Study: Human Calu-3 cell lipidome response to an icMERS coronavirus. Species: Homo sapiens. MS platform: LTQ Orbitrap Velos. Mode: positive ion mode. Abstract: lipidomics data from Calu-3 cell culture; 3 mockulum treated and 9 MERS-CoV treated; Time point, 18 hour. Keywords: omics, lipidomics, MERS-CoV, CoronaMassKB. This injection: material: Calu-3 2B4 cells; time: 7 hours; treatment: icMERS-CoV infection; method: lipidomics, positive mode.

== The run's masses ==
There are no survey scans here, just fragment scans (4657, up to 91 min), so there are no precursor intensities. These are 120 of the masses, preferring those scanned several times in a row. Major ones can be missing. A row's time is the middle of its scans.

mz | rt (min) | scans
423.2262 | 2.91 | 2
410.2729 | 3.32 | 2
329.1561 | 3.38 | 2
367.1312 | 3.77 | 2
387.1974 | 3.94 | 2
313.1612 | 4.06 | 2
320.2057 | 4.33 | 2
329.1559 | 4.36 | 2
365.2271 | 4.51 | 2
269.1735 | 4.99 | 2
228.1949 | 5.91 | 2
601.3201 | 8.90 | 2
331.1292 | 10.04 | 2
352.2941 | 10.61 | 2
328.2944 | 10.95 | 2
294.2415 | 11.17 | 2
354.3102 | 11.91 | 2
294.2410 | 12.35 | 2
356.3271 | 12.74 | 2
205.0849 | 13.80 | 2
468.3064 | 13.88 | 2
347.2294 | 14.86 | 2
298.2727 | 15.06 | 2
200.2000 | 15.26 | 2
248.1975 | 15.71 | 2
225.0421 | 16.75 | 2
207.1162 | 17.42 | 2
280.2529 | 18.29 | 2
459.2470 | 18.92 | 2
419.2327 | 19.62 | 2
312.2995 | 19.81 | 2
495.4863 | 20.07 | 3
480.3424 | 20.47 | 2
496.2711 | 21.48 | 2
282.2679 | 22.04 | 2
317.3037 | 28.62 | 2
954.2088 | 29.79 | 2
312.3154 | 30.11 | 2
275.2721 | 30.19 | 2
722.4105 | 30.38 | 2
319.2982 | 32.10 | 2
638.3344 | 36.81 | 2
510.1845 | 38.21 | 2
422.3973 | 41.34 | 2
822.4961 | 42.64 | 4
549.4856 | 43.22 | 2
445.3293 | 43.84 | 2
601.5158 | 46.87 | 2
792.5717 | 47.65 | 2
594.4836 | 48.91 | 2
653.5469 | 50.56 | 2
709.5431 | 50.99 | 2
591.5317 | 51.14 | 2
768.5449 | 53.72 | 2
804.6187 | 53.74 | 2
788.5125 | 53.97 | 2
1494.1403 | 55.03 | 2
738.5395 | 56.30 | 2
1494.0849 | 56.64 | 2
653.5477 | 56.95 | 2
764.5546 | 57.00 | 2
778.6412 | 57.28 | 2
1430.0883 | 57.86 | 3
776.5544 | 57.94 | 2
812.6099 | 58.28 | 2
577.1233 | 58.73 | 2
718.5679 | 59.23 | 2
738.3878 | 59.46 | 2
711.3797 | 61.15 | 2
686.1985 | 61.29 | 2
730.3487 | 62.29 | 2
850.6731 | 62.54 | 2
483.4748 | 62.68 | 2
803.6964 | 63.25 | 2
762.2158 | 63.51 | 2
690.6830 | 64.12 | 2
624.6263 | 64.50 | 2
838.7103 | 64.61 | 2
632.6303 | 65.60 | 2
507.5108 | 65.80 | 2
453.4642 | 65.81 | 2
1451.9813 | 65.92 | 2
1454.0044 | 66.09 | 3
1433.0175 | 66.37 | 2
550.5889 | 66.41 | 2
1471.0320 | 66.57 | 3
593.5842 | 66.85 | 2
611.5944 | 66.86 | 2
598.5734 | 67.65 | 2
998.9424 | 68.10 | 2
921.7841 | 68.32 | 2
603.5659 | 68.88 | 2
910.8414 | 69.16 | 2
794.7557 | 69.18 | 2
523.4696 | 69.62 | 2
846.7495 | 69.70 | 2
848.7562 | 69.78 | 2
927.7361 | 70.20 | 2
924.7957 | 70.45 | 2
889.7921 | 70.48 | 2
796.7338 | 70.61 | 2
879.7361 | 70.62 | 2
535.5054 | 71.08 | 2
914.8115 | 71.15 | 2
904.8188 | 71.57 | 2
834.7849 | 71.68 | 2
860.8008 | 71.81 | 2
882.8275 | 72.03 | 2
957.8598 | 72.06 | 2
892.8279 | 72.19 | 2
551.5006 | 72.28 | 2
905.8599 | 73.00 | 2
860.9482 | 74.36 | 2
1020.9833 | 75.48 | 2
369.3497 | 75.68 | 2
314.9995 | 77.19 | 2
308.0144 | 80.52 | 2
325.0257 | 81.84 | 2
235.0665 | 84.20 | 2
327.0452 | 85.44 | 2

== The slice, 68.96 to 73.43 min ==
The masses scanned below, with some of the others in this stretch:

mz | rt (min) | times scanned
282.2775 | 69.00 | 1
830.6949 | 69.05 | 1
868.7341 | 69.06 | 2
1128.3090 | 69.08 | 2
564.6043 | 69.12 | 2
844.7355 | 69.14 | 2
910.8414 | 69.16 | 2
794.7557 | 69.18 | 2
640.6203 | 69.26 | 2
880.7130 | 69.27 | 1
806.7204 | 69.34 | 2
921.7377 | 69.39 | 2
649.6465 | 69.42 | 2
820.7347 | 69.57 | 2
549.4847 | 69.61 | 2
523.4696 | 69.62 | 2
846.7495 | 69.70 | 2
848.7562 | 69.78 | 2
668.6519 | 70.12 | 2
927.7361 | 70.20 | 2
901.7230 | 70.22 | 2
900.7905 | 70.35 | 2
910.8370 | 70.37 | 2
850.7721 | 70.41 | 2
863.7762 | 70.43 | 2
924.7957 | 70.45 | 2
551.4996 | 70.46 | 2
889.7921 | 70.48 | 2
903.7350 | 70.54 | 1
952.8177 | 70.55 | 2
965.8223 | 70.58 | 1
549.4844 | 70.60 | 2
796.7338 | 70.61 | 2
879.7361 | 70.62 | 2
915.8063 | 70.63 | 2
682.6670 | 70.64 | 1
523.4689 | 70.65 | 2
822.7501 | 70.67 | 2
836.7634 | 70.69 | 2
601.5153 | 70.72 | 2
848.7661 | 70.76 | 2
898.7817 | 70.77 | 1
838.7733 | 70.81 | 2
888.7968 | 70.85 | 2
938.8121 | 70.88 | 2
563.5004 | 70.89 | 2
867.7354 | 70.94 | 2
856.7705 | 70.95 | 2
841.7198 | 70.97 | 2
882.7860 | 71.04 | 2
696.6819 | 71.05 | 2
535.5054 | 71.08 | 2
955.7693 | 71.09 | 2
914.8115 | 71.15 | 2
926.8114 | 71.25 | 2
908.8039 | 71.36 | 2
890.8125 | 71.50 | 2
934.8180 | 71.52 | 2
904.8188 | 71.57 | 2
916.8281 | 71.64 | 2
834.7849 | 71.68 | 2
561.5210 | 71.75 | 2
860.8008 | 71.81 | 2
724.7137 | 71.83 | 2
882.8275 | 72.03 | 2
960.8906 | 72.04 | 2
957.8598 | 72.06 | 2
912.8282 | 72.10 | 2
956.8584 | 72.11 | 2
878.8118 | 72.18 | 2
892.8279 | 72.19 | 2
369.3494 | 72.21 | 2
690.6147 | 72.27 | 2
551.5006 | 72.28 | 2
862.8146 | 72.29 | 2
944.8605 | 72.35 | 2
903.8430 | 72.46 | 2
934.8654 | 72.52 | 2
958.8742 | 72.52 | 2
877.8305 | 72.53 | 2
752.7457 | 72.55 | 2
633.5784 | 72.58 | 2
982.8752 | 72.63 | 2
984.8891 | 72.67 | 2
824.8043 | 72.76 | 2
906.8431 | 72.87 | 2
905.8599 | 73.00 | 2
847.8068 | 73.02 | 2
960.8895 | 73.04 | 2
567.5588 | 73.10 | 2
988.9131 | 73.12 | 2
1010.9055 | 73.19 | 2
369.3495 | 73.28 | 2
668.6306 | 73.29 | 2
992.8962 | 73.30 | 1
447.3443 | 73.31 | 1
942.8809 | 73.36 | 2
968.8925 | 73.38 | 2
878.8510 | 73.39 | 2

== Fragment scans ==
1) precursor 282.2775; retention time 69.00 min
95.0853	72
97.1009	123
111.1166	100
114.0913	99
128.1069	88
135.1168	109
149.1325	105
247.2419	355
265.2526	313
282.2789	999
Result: Tentatively the lipid FA 18:1 amide (C18H35NO, [M+H]+).
Peaks:
- 95.0853: C7H11+
- 97.1009: C7H13+
- 111.1166: C8H15+
- 114.0913: C6H12NO+
- 128.1069: C7H14NO+
- 135.1168: C10H15+
- 149.1325: C11H17+
- 247.2419: C18H31+ (loss of H2O + NH3)
- 265.2526: C18H33O+ (loss of NH3)
- 282.2789: C18H36NO+ (precursor)

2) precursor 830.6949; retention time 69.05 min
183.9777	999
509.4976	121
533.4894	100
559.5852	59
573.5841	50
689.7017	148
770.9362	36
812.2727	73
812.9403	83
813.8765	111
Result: Tentative composition C48H97NO7P+. A better scan would help confirm this.

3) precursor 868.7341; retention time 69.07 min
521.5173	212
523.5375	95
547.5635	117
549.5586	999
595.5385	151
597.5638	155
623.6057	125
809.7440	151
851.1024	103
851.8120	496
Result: Ion formula C55H98NO6+; adduct and structure open.

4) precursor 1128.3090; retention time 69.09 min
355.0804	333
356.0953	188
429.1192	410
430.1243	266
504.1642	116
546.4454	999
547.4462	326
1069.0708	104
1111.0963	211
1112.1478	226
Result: Likely siloxane background ion. A better scan would help confirm this.

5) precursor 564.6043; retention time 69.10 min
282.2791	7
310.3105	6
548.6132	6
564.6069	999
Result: Ion formula C38H78NO+; adduct and structure open.
Peaks:
- 282.2791: C18H36NO+
- 310.3105: C20H40NO+
- 564.6069: C38H78NO+ (precursor)

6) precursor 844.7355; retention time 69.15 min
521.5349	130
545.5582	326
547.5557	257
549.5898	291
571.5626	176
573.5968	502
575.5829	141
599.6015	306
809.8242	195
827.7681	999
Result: Tentative composition C53H98NO6+.

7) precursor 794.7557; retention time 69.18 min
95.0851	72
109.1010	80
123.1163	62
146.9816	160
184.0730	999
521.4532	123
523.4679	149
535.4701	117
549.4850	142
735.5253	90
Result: Fragments with one fitting formula: 123.1163 C9H15+, 109.1010 C8H13+, 95.0851 C7H11+. No confident formula. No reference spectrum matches.

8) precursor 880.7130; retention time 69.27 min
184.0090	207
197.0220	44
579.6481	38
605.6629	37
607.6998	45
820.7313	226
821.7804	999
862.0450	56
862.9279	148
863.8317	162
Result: Tentative composition C50H100NNaO7P+. A better scan would help confirm this.

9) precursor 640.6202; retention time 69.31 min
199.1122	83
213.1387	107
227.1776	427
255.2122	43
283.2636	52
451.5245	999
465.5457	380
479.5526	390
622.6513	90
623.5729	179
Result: Tentative composition C40H82NO4+.
Peaks:
- 283.2636: C18H35O2+
- 451.5245: C32H67+
- 479.5526: C34H71+

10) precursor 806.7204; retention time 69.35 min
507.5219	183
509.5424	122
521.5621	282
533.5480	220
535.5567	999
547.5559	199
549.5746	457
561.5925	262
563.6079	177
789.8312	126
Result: Ion formula C50H96NO6+; adduct and structure open. A better scan would help confirm this.

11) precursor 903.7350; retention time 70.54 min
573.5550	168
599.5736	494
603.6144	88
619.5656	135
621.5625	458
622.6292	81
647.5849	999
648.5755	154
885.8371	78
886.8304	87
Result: Tentative composition C57H100NaO6+. A better scan would help confirm this.

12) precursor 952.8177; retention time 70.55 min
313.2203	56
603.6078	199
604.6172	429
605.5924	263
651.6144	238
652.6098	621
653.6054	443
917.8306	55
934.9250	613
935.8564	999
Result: Tentative composition C61H108NO6+. The selected precursor is its M+2 isotope peak.

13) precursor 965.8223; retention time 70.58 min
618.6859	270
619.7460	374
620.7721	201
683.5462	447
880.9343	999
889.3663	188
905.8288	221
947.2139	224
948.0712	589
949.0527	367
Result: Tentative composition C61H109N2O6+. This ion alone may not settle the call.

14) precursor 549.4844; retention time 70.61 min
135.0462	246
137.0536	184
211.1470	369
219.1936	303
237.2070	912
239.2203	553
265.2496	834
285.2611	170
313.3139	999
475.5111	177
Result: Ion formula C35H65O4+; adduct and structure open. A better scan would help confirm this. Some main peaks are unassigned, so the spectrum may be mixed.

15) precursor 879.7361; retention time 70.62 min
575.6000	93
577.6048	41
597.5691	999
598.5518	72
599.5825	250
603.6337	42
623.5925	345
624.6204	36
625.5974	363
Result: Ion formula C55H100NaO6+; adduct and structure open. A better scan would help confirm this.

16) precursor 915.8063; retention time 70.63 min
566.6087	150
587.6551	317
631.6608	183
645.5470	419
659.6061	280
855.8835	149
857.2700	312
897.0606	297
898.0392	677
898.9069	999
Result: Tentative composition C57H107N2O6+. This ion alone may not settle the call.

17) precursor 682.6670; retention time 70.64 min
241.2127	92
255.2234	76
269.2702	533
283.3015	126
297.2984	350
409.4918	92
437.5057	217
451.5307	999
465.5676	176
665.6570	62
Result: Tentative composition C43H88NO4+.

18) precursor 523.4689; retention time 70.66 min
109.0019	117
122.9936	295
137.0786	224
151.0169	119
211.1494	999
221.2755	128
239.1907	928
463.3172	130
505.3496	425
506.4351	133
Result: Ion formula C33H63O4+; adduct and structure open. A better scan would help confirm this.

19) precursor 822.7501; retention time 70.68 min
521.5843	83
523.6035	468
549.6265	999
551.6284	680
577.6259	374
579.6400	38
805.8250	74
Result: Tentative composition C51H100NO6+. A better scan would help confirm this.

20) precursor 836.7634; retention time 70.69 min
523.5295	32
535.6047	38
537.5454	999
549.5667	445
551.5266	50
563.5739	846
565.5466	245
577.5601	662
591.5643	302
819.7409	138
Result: Ion formula C52H102NO6+; adduct and structure open. Class: Glycerolipids. A better scan would help confirm this.
Peaks:
- 563.5739: C38H75O2+
- 819.7409: C52H99O6+ (loss of NH3)

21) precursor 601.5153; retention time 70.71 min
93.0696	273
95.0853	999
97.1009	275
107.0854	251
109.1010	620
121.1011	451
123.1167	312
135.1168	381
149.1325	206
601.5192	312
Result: Ion C39H69O4+, likely [M+H-H2O]+ of C39H70O5; structure open.
Peaks:
- 93.0696: C7H9+
- 95.0853: C7H11+
- 97.1009: C7H13+
- 107.0854: C8H11+
- 109.1010: C8H13+
- 121.1011: C9H13+
- 123.1167: C9H15+
- 135.1168: C10H15+
- 149.1325: C11H17+
- 601.5192: C39H69O4+ (precursor)

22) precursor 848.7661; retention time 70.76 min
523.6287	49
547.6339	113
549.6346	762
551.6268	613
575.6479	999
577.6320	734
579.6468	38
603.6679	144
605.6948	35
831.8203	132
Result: Tentative composition C53H102NO6+.
Peaks:
- 549.6346: C39H81+
- 575.6479: C41H83+

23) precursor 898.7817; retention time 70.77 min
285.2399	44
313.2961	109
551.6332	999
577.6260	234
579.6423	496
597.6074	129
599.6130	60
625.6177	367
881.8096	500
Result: Ion formula C57H104NO6+; adduct and structure open.

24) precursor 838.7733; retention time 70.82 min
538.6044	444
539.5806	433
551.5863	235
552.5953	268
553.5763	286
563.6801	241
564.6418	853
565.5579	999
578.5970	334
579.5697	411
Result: Tentative composition C52H102NO6+. The selected precursor is its M+2 isotope peak.

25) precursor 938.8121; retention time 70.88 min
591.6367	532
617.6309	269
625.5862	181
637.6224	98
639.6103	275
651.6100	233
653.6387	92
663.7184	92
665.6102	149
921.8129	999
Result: Tentative composition C60H108NO6+.

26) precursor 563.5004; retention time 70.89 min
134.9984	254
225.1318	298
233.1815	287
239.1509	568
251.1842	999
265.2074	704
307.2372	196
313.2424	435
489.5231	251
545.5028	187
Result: Ion formula C36H67O4+; adduct and structure open. A better scan would help confirm this.

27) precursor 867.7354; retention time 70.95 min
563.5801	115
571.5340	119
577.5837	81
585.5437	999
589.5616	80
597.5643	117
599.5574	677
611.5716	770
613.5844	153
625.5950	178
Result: Ion C54H100NaO6+, likely [M+Na]+ of C54H100O6; structure open. Class: Glycerolipids. A better scan would help confirm this.
Peaks:
- 585.5437: C36H73O5+
- 611.5716: C40H76NaO2+

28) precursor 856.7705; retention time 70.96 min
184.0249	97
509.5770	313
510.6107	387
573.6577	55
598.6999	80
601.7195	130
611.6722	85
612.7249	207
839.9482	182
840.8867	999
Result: Tentative composition C55H102NO5+. A better scan would help confirm this.

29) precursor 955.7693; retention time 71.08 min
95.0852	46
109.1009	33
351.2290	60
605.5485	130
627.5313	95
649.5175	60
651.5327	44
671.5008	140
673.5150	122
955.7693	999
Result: Tentative composition C61H104NaO6+.
Peaks:
- 95.0852: C7H11+
- 109.1009: C8H13+
- 351.2290: C22H32NaO2+
- 627.5313: C39H72NaO4+
- 671.5008: C43H68NaO4+
- 673.5150: C43H70NaO4+
- 955.7693: C61H104NaO6+ (precursor)

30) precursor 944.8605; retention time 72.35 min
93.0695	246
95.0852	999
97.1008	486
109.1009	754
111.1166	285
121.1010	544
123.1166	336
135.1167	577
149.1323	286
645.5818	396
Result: Ion formula C60H114NO6+; adduct and structure open. Class: Glycerolipids.
Peaks:
- 93.0695: C7H9+
- 95.0852: C7H11+
- 97.1008: C7H13+
- 109.1009: C8H13+
- 111.1166: C8H15+
- 121.1010: C9H13+
- 123.1166: C9H15+
- 135.1167: C10H15+
- 149.1323: C11H17+
- 645.5818: C42H77O4+

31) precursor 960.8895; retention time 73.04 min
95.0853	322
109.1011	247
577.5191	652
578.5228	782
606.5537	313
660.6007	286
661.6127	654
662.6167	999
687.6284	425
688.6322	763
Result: triacylglycerol; TG 58:2; C61H114O6; [M+NH4]+.
Peaks:
- 95.0853: C7H11+
- 109.1011: C8H13+
- 577.5191: C37H69O4+
- 661.6127: C43H81O4+
- 687.6284: C45H83O4+

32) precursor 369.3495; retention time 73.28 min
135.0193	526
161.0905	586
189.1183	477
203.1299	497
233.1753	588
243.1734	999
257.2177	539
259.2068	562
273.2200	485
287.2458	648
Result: Ion formula C27H45+; adduct and structure open. A better scan would help confirm this. Some main peaks are unassigned, so the spectrum may be mixed.

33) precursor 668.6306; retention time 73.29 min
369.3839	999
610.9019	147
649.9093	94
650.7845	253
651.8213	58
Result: Ion formula C45H82NO2+; adduct and structure open. A better scan would help confirm this.

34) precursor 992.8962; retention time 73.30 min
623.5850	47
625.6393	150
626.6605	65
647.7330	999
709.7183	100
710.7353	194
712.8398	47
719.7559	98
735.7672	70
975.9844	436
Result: Tentative composition C65H118NO5+. A better scan would help confirm this.

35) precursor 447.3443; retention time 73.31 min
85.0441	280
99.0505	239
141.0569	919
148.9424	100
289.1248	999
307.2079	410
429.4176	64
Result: Tentative composition C28H47O4+. A better scan would help confirm this. Some main peaks are unassigned, so the spectrum may be mixed.

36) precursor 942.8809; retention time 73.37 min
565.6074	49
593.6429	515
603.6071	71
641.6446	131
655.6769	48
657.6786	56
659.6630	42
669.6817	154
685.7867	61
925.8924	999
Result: Tentative composition C61H116NO5+. A better scan would help confirm this. Some main peaks are unassigned, so the spectrum may be mixed.

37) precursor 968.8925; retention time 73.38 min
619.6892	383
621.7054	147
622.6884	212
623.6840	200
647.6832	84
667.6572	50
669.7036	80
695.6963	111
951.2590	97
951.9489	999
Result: Tentative composition C63H118NO5+. A better scan would help confirm this.

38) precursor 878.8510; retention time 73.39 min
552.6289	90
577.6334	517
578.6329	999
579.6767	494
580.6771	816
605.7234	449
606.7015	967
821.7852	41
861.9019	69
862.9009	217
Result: Tentative composition C56H112NO5+. A better scan would help confirm this.

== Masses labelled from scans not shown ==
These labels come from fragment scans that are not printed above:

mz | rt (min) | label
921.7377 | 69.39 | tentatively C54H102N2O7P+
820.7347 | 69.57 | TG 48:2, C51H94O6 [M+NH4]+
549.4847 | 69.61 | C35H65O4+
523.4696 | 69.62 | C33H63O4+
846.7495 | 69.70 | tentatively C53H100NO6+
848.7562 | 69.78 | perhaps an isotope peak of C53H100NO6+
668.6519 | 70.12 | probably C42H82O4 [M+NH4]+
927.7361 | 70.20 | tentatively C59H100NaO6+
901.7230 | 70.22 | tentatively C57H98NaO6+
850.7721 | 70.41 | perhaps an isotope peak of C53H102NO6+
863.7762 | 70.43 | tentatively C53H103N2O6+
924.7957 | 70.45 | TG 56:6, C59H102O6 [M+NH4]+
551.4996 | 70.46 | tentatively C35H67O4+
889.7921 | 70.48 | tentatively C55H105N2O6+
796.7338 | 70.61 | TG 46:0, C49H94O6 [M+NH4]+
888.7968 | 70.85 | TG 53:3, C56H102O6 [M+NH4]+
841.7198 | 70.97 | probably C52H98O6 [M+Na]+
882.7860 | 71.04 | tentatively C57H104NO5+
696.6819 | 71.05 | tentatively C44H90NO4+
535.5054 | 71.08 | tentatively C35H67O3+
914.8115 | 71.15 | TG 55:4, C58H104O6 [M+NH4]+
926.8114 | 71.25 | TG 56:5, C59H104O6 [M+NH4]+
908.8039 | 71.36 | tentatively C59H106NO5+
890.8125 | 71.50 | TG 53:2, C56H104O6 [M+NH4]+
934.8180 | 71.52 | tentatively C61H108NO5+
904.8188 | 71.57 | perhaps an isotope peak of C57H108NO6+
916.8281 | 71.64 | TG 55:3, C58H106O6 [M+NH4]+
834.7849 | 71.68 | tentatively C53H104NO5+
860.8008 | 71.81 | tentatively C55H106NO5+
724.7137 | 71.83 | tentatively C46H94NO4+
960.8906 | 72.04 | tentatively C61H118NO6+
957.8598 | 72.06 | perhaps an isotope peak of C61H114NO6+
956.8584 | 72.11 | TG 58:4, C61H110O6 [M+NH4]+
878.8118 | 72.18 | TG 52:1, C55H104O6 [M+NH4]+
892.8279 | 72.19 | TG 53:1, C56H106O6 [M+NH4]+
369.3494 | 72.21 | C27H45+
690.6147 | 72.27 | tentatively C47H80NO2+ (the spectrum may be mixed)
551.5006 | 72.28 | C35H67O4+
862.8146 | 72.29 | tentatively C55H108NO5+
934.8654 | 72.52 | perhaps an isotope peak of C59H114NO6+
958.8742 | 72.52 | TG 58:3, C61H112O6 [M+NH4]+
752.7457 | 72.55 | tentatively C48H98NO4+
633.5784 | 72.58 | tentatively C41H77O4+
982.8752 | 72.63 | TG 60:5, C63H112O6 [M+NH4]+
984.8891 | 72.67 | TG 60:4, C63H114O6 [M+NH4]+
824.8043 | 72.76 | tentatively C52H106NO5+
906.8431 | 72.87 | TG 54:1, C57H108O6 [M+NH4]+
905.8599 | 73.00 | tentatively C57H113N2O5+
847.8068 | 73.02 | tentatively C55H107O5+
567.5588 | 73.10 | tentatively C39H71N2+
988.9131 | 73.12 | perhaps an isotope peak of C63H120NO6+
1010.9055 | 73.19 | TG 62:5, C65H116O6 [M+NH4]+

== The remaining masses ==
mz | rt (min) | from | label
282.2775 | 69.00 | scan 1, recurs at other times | tentatively FA 18:1 amide, C18H35NO [M+H]+, usually a lab contaminant (perhaps background, or a peak's tail)
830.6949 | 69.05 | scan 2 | tentatively C48H97NO7P+
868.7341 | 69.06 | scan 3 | probably C55H98NO6+
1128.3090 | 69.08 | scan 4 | probably a siloxane background ion
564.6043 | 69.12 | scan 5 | C38H78NO+
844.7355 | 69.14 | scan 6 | tentatively C53H98NO6+
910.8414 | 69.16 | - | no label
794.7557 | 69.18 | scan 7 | no label
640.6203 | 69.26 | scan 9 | tentatively C40H82NO4+
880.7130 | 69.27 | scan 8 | tentatively C50H100NNaO7P+
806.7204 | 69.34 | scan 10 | probably C50H96NO6+
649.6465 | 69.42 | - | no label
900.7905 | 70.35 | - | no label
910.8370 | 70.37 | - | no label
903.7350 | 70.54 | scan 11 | tentatively C57H100NaO6+
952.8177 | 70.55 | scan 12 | perhaps an isotope peak of C61H108NO6+
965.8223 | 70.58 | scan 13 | tentatively C61H109N2O6+
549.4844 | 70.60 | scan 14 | probably C35H65O4+ (the spectrum may be mixed)
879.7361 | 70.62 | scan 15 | probably C55H100NaO6+
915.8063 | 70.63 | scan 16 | tentatively C57H107N2O6+
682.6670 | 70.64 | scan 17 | tentatively C43H88NO4+
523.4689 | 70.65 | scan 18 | probably C33H63O4+
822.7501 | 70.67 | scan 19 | tentatively C51H100NO6+
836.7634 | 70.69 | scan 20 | probably C52H102NO6+
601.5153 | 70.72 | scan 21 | probably C39H70O5 [M+H-H2O]+
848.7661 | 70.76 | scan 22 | tentatively C53H102NO6+
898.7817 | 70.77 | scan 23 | probably C57H104NO6+
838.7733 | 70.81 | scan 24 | perhaps an isotope peak of C52H102NO6+
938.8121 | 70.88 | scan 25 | tentatively C60H108NO6+
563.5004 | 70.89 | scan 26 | probably C36H67O4+
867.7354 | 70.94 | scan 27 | probably C54H100O6 [M+Na]+
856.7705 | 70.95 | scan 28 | tentatively C55H102NO5+
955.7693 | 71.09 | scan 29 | tentatively C61H104NaO6+
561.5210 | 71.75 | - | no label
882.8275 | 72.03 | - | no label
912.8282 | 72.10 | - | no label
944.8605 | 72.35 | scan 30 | C60H114NO6+
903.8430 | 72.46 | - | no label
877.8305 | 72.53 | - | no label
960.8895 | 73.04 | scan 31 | TG 58:2, C61H114O6 [M+NH4]+
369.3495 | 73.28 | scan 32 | probably C27H45+ (the spectrum may be mixed)
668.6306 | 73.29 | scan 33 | probably C45H82NO2+
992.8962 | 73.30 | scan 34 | tentatively C65H118NO5+
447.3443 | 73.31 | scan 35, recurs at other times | tentatively C28H47O4+ (the spectrum may be mixed) (perhaps background, or a peak's tail)
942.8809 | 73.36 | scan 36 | tentatively C61H116NO5+ (the spectrum may be mixed)
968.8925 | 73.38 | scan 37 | tentatively C63H118NO5+
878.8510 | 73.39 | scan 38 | tentatively C56H112NO5+